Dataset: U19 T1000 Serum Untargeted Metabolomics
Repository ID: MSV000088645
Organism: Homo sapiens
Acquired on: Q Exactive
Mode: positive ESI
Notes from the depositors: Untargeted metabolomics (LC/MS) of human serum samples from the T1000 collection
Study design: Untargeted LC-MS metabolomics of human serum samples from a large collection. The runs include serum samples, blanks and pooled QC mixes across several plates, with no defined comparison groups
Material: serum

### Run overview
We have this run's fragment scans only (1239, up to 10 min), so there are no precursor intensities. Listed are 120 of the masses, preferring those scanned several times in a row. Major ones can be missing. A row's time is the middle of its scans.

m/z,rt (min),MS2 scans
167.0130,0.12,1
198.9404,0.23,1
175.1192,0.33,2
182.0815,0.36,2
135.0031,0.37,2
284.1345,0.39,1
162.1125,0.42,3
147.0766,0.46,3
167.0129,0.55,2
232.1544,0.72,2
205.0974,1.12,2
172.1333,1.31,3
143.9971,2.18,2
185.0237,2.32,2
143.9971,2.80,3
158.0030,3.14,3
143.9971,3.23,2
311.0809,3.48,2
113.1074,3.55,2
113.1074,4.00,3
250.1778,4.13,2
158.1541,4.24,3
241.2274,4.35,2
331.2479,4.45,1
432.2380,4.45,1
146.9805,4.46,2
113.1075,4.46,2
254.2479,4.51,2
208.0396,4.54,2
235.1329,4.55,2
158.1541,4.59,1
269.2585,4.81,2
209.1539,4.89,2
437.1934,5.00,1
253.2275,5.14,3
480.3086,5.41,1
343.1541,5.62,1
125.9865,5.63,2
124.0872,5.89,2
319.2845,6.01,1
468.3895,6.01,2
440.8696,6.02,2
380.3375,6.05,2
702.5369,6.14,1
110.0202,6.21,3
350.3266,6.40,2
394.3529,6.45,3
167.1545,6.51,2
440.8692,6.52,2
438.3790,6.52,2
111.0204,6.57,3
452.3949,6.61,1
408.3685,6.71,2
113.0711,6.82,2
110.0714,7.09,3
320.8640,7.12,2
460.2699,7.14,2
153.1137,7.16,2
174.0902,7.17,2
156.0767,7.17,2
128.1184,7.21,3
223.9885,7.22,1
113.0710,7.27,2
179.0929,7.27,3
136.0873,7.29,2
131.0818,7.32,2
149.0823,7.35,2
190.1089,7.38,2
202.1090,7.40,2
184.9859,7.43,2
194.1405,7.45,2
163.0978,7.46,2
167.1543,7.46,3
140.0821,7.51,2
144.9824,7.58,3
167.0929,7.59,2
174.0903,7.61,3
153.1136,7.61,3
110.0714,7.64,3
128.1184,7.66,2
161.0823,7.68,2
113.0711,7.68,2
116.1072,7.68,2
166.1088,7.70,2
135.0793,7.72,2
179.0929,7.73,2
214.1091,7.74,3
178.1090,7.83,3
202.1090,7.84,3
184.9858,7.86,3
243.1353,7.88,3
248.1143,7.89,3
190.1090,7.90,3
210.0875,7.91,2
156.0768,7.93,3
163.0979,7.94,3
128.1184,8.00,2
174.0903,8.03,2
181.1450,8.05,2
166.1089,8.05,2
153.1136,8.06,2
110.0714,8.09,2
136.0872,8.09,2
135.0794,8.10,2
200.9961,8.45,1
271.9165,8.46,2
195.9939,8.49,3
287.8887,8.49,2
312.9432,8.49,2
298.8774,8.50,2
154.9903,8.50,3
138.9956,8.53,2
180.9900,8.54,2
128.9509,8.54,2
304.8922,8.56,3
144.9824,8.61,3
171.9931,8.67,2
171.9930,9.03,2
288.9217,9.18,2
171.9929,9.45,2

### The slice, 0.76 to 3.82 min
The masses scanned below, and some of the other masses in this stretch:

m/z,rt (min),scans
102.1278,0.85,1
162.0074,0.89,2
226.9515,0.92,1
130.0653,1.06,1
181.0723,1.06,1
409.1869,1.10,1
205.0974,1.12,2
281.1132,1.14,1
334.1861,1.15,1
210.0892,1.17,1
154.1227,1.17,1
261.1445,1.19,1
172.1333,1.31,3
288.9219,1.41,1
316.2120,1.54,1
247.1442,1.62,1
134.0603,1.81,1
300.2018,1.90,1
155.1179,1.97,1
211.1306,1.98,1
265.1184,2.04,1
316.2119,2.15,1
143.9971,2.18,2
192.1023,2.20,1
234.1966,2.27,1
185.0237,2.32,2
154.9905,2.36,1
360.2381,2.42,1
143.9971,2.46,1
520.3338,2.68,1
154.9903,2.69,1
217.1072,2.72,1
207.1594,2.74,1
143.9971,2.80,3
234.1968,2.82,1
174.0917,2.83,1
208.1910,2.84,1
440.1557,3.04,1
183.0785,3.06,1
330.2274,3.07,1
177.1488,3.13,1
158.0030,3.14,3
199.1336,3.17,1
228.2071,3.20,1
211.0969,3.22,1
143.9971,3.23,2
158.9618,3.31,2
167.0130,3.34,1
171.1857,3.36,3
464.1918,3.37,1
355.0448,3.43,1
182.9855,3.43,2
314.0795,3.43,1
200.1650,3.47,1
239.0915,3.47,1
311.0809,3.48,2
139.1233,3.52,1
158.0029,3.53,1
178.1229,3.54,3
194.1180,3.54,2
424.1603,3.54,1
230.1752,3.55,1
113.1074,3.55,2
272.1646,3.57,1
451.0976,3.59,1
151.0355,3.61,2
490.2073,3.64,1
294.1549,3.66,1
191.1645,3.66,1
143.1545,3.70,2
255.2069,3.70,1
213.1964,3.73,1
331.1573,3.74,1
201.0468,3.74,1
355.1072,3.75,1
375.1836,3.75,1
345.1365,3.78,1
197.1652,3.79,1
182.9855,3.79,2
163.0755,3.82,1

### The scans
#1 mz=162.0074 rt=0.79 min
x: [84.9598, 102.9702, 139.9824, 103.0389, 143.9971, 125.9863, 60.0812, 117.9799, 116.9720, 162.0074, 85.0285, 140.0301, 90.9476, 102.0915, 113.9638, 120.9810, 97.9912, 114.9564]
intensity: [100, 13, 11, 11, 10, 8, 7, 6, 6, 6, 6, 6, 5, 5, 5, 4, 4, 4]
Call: Reads as inorganic or metal-containing ion.

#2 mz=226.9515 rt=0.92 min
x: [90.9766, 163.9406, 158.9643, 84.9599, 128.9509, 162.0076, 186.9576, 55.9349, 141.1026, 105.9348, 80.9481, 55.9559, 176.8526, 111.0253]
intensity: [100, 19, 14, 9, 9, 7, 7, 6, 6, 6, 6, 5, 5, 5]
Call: Reads as salt cluster ion.

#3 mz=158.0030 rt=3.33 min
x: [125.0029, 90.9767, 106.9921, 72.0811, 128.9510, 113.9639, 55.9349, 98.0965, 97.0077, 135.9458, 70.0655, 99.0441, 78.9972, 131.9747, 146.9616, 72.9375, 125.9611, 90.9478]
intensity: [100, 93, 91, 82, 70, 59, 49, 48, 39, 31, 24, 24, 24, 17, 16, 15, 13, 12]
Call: Unknown.

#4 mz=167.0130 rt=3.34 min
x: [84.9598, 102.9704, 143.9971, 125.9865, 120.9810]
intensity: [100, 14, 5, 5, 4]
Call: Reads as inorganic or metal-containing ion.

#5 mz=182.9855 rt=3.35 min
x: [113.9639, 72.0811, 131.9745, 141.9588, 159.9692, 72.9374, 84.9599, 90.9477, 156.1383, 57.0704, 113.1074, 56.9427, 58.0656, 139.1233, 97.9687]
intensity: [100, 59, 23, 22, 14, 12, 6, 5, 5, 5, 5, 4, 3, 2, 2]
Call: Likely iron adduct ion: FeC5H7N2O2+.

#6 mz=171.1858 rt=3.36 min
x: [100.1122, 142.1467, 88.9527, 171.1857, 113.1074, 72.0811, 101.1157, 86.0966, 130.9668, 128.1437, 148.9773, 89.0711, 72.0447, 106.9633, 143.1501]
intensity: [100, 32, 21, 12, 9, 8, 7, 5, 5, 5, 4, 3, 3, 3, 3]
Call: Likely formula C10H22N2 ([M+H]+, ion C10H23N2+).
Ranked candidates for C10H22N2 [M+H]+:
- N,N,N',N'-tetraethylethene-1,2-diamine, CCN(C=CN(CC)CC)CC: 0.17
- none of these: 0.83

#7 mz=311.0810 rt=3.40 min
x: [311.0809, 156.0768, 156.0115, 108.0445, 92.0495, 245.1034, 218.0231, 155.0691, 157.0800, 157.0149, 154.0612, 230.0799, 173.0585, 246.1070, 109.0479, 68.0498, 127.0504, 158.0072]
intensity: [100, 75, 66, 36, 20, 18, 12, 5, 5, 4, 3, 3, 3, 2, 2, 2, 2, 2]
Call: Putatively Sulfadimethoxine (C12H14N4O4S, [M+H]+): COc1cc(NS(=O)(=O)c2ccc(N)cc2)nc(OC)n1 The isomer Sulfadoxine (COc1ncnc(NS(=O)(=O)c2ccc(N)cc2)c1OC) fits about as well.

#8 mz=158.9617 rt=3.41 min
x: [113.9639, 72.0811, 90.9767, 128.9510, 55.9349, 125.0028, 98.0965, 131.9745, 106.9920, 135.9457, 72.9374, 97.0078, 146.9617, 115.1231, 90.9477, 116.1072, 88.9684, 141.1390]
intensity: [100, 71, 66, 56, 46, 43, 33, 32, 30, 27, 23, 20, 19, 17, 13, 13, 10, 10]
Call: Reads as salt cluster ion.

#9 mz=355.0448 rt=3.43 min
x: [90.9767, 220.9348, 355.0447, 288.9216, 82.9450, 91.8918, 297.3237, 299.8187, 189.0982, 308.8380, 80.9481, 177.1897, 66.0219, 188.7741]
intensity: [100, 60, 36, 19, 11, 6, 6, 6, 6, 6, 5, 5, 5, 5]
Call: Elutes with scan 7, and together they fit one molecule, C12H14N4O4S, as [M+H]+ there and [M+2Na-H]+ here. From this scan alone: Reads as inorganic or metal-containing ion.

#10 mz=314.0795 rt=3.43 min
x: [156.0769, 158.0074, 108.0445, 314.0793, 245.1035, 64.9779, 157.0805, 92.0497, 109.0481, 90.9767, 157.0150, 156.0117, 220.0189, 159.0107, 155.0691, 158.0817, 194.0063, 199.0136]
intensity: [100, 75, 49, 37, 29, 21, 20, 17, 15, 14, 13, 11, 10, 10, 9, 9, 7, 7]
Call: Fragments with one fitting formula: 156.0769 C6H10N3O2+, 108.0445 C6H6NO+, 92.0497 C6H6N+.

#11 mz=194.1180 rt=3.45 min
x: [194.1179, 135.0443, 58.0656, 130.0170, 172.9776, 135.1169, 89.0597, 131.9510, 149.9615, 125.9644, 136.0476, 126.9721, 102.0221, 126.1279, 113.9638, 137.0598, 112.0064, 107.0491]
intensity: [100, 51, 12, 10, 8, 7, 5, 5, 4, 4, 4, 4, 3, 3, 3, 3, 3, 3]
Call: Ion formula probably C11H16NO2+.
Ranked candidates:
- (3-carboxyphenyl)methyl-trimethylazanium, C[N+](C)(C)Cc1cccc(C(=O)O)c1 as [M]+: 0.34
- (4-carboxyphenyl)methyl-trimethylazanium, C[N+](C)(C)Cc1ccc(C(=O)O)cc1 as [M]+: 0.12
- 1,3-Benzodioxolylbutanamine, CCC(N)Cc1ccc2c(c1)OCO2 as [M+H]+: 0.05
- none of these: 0.49

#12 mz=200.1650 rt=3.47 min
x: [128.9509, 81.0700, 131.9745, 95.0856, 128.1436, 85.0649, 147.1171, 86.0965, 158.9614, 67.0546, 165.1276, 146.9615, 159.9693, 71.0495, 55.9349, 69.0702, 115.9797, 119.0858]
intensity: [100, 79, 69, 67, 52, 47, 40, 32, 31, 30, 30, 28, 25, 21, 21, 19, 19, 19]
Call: The ion is C11H22NO2+.

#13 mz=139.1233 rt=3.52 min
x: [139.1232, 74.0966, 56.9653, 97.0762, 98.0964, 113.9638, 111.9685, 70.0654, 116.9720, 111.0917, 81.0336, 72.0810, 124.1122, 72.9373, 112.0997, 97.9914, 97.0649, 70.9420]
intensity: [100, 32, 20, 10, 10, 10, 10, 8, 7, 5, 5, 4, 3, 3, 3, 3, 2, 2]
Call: Ion formula probably C8H15N2+. This spectrum alone may not be enough to confirm it.

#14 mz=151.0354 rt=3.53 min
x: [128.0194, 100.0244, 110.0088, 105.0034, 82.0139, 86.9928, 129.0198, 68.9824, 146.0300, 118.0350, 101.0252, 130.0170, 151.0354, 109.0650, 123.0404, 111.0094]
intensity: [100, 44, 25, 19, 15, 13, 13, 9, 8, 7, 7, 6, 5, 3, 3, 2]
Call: Likely magnesium adduct ion: MgC5H7N2O2+.

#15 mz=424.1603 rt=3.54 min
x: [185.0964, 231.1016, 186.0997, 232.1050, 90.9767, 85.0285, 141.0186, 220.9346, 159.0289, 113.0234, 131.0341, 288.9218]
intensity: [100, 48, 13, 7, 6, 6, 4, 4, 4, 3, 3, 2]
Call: [M+NH4]+ of C20H22O9; a weak lead is Naproxen Glucuronide, COc1ccc2cc(C(C)C(=O)OC3OC(C(=O)O)C(O)C(O)C3O)ccc2c1 or something close to it. Class: Organooxygen compounds.

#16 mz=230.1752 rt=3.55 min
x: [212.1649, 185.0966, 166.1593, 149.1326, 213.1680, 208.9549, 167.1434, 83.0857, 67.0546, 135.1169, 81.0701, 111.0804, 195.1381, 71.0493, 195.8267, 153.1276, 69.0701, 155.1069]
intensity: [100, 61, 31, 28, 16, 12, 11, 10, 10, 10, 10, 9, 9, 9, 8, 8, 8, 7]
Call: Fragments: 212.1649 C12H22NO2+, 167.1434 C11H19O+, 166.1593 C11H20N+, 149.1326 C11H17+, 83.0857 C6H11+, 67.0546 C5H7+. Likely formula C12H23NO3 ([M+H]+, ion C12H24NO3+).
Ranked candidates for C12H23NO3 [M+H]+:
- 12-amino-12-oxododecanoic acid, NC(=O)CCCCCCCCCCC(=O)O (in silico): 0.14
- NCC(=O)CCCCCCCCCC(=O)O (in silico): 0.04
- none of these: 0.82

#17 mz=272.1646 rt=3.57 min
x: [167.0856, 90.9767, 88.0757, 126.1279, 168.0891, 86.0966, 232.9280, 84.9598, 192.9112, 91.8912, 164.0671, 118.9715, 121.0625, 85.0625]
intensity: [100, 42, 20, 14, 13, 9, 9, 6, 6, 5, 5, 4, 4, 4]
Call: Likely formula C17H21NO2 ([M+H]+, ion C17H22NO2+).
Ranked candidates:
- Diphenhydramine-N-oxide, C[N+](C)([O-])CCOC(c1ccccc1)c1ccccc1 as [M+H]+: 0.37
- (4-phenylphenyl)methyl butanoate, CCCC(=O)OCc1ccc(-c2ccccc2)cc1 as [M+NH4]+: 0.24
- (4-phenylphenyl)methyl 2-methylpropanoate, CC(C)C(=O)OCc1ccc(-c2ccccc2)cc1 as [M+NH4]+: 0.04
- none of these: 0.35

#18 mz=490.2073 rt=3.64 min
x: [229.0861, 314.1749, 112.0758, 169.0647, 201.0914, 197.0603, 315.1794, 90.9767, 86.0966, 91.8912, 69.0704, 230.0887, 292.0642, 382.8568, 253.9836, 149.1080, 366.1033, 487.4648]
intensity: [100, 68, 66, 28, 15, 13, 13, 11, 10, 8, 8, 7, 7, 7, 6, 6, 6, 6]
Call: Likely formula C25H31NO9 ([M+H]+, ion C25H32NO9+). Class: Organooxygen compounds.
Ranked candidates for C25H31NO9 [M+H]+:
- COc1cc(C=CC=CC=CC(=O)N2CCCCC2)ccc1OC1OC(C(=O)O)C(O)C(O)C1O (in silico): 0.15
- none of these: 0.85

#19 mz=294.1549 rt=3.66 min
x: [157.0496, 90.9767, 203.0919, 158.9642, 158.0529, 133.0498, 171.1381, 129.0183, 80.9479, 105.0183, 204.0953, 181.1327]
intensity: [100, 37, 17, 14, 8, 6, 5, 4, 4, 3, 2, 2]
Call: Assigned product ions: 203.0919 C9H15O5+, 171.1381 C10H19O2+, 157.0496 C7H9O4+, 133.0498 C5H9O4+. [M+NH4]+ of C12H20O7, probably Triethyl citrate, CCOC(=O)CC(O)(CC(=O)OCC)C(=O)OCC.
Ranked candidates for C12H20O7 [M+NH4]+:
- Triethyl citrate, CCOC(=O)CC(O)(CC(=O)OCC)C(=O)OCC: 0.89
- none of these: 0.11

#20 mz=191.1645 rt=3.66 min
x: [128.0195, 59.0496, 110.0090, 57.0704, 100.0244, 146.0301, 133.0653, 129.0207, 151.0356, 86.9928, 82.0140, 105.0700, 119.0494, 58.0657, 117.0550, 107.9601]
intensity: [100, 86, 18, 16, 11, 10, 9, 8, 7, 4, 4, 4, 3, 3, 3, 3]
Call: Likely formula C10H22O3 ([M+H]+, ion C10H23O3+). Some main peaks are unassigned, so the spectrum may be mixed.

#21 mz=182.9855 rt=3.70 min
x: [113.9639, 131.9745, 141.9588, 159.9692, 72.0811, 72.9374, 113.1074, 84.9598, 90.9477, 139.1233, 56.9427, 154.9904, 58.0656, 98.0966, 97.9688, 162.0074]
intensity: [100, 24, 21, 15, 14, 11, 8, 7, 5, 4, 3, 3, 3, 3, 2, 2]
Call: Reads as inorganic or metal-containing ion.

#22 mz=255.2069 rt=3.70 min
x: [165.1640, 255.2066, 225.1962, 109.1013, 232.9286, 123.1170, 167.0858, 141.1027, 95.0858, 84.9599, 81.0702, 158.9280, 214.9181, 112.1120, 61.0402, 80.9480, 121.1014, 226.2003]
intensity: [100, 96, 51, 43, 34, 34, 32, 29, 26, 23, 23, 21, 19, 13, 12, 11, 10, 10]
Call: Ion formula probably C14H27N2O2+.

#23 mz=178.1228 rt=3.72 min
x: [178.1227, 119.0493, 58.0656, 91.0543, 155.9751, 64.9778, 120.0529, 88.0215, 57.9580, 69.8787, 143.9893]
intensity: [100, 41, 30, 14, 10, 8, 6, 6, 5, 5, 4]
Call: The ion is C11H16NO+. This scan alone may not settle the call.
Ranked candidates for C11H16NO [M]+:
- (2-formylphenyl)methyl-trimethylazanium, C[N+](C)(C)Cc1ccccc1C=O: 0.26
- trimethyl(phenacyl)azanium, C[N+](C)(C)CC(=O)c1ccccc1: 0.16
- (3-formylphenyl)methyl-trimethylazanium, C[N+](C)(C)Cc1cccc(C=O)c1: 0.08
- (4-formylphenyl)methyl-trimethylazanium, C[N+](C)(C)Cc1ccc(C=O)cc1: 0.05
- none of these: 0.45

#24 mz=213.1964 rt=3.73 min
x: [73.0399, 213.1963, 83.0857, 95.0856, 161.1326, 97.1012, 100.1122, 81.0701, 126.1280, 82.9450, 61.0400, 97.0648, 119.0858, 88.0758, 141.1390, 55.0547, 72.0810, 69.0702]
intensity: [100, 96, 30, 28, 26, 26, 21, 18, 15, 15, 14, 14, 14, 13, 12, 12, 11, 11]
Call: Likely formula C12H24N2O ([M+H]+, ion C12H25N2O+).

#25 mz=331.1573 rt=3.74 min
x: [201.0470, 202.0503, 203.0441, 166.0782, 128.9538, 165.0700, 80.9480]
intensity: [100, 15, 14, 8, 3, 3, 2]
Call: [M+H]+ of C19H23ClN2O, probably 2-[4-[(4-chlorophenyl)-phenylmethyl]piperazin-1-yl]ethanol, OCCN1CCN(C(c2ccccc2)c2ccc(Cl)cc2)CC1. Class: Benzene and substituted derivatives.
Ranked candidates for C19H23ClN2O [M+H]+:
- 2-[4-[(4-chlorophenyl)-phenylmethyl]piperazin-1-yl]ethanol, OCCN1CCN(C(c2ccccc2)c2ccc(Cl)cc2)CC1: 0.74
- none of these: 0.26

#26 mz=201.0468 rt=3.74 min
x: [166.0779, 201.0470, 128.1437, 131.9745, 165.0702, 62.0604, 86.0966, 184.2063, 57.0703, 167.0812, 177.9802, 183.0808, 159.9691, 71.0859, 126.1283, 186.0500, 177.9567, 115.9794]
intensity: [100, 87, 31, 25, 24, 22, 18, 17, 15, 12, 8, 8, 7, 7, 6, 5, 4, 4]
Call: Neutral losses: HCl to 165.0702. Fragments with one fitting formula: 165.0702 C13H9+, 62.0604 C2H8NO+.

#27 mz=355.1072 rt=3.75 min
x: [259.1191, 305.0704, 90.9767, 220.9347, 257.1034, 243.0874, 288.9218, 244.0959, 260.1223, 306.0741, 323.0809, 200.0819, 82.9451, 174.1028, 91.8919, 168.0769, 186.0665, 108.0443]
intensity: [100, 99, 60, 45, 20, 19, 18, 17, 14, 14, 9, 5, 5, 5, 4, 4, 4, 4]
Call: Likely formula C14H18N4O5S ([M+H]+, ion C14H19N4O5S+). This scan alone may not settle the call.

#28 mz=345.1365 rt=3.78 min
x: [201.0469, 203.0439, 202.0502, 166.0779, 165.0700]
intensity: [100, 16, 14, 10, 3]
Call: [M+H]+ of C19H21ClN2O2, probably De(carboxymethoxy) cetirizine acetic acid, O=C(O)CN1CCN(C(c2ccccc2)c2ccc(Cl)cc2)CC1. Class: Benzene and substituted derivatives.
Ranked candidates for C19H21ClN2O2 [M+H]+:
- De(carboxymethoxy) cetirizine acetic acid, O=C(O)CN1CCN(C(c2ccccc2)c2ccc(Cl)cc2)CC1: 0.77
- none of these: 0.23

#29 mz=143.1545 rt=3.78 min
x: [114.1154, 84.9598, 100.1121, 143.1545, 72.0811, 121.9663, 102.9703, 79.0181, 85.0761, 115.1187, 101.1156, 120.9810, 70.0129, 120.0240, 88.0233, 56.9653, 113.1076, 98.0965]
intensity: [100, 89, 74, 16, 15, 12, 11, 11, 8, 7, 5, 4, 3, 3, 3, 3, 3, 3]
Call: Likely formula C8H18N2 ([M+H]+, ion C8H19N2+).

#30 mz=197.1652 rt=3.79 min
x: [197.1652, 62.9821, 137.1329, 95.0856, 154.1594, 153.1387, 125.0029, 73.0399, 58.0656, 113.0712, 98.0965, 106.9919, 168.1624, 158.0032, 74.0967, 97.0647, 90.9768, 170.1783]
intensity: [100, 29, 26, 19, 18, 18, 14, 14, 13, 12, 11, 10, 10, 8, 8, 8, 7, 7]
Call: Ion formula probably C11H21N2O+.
Ranked candidates for C11H20N2O [M+H]+:
- CC(C)=CCCC(C)=CCNC(N)=O (in silico): 0.15
- none of these: 0.85

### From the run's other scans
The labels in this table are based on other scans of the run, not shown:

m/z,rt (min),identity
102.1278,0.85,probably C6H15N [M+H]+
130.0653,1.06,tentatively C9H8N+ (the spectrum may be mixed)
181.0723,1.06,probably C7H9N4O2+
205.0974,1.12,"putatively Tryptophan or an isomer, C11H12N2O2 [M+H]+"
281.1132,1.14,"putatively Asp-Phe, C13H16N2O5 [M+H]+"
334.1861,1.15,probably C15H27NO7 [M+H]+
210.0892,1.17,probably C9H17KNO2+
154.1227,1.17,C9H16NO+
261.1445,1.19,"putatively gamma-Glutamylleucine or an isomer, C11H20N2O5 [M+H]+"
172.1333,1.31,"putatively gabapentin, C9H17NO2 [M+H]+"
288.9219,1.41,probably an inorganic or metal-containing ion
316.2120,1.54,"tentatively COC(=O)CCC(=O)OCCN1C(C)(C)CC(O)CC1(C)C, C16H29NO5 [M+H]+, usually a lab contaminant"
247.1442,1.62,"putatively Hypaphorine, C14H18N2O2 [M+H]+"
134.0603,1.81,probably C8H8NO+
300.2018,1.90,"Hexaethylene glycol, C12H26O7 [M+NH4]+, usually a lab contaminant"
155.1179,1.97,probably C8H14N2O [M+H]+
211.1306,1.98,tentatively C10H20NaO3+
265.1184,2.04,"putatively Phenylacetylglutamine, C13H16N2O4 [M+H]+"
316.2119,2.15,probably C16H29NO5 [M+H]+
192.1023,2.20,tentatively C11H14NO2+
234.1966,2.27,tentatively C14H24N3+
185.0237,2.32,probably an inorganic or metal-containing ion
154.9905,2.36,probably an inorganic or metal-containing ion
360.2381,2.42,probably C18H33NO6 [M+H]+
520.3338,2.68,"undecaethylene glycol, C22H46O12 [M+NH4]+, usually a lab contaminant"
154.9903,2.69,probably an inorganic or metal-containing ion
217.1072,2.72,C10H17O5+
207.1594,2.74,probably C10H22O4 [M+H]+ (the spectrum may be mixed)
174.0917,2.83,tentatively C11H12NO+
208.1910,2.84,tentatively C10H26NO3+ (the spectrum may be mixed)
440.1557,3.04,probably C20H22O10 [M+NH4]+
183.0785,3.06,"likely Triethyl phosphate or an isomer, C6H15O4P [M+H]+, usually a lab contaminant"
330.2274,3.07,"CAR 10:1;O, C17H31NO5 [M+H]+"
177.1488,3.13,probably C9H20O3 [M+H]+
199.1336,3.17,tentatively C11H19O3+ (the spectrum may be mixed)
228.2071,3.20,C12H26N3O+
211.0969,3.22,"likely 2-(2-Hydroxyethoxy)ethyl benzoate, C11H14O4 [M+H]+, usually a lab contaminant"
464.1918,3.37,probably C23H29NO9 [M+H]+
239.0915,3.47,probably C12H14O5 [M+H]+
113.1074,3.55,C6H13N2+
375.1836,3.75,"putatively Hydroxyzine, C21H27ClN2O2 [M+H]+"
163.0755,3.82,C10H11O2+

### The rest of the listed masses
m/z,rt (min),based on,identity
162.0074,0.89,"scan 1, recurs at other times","probably an inorganic or metal-containing ion (perhaps background, or a peak's tail)"
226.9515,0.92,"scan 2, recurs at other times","probably a salt cluster ion (perhaps background, or a peak's tail)"
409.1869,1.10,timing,probably [2M+H]+ of the molecule that gives 205.0974 (putatively Tryptophan or an isomer)
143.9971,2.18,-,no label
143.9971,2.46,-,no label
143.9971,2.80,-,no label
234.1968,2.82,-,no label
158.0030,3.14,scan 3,no label
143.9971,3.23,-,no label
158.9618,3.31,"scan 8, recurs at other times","probably a salt cluster ion (perhaps background, or a peak's tail)"
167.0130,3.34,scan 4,probably an inorganic or metal-containing ion
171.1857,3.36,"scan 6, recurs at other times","probably C10H22N2 [M+H]+ (perhaps background, or a peak's tail)"
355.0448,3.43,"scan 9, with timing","probably [M+2Na-H]+ of the molecule that gives 311.0809 (putatively Sulfadimethoxine or an isomer), often an added standard"
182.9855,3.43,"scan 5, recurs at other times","probably an iron adduct ion (perhaps background, or a peak's tail)"
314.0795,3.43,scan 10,no label
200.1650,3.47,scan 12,C11H22NO2+
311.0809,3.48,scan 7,"putatively Sulfadimethoxine or an isomer, C12H14N4O4S [M+H]+, often an added standard"
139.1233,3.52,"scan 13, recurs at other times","tentatively C8H15N2+ (perhaps background, or a peak's tail)"
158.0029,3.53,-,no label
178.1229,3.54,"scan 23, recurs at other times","probably C11H16NO+ (perhaps background, or a peak's tail)"
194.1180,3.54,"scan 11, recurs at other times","tentatively C11H16NO2+ (perhaps background, or a peak's tail)"
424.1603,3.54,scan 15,"tentatively Naproxen Glucuronide or an isomer, C20H22O9 [M+NH4]+"
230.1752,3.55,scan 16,probably C12H23NO3 [M+H]+
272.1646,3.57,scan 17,probably C17H21NO2 [M+H]+
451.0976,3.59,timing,probably [M+2Na-H]+ of the molecule that gives 424.1603 (tentatively Naproxen Glucuronide or an isomer)
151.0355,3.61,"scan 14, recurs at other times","probably a magnesium adduct ion (perhaps background, or a peak's tail)"
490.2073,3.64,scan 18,probably C25H31NO9 [M+H]+
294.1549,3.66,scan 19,"likely Triethyl citrate, C12H20O7 [M+NH4]+, usually a lab contaminant"
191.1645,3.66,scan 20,probably C10H22O3 [M+H]+ (the spectrum may be mixed)
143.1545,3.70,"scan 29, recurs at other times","probably C8H18N2 [M+H]+ (perhaps background, or a peak's tail)"
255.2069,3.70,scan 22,tentatively C14H27N2O2+
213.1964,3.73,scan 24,probably C12H24N2O [M+H]+
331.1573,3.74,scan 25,"likely 2-[4-[(4-chlorophenyl)-phenylmethyl]piperazin-1-yl]ethanol, C19H23ClN2O [M+H]+"
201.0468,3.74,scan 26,no label
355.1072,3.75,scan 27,probably C14H18N4O5S [M+H]+
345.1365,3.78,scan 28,"likely De(carboxymethoxy) cetirizine acetic acid, C19H21ClN2O2 [M+H]+"
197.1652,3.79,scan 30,tentatively C11H21N2O+
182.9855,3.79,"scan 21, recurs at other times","probably an inorganic or metal-containing ion (perhaps background, or a peak's tail)"

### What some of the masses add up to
- At 1.12 min, 2 masses probably come from one molecule, putatively Tryptophan or an isomer (C11H12N2O2): 205.0974 [M+H]+ and 409.1869 [2M+H]+.
- At 3.48 min, 2 masses probably come from one molecule, putatively Sulfadimethoxine or an isomer (C12H14N4O4S), often an added standard: 311.0809 [M+H]+ and 355.0448 [M+2Na-H]+.
- At 3.54 min, 2 masses probably come from one molecule, tentatively Naproxen Glucuronide or an isomer (C20H22O9): 424.1603 [M+NH4]+ and 451.0976 [M+2Na-H]+.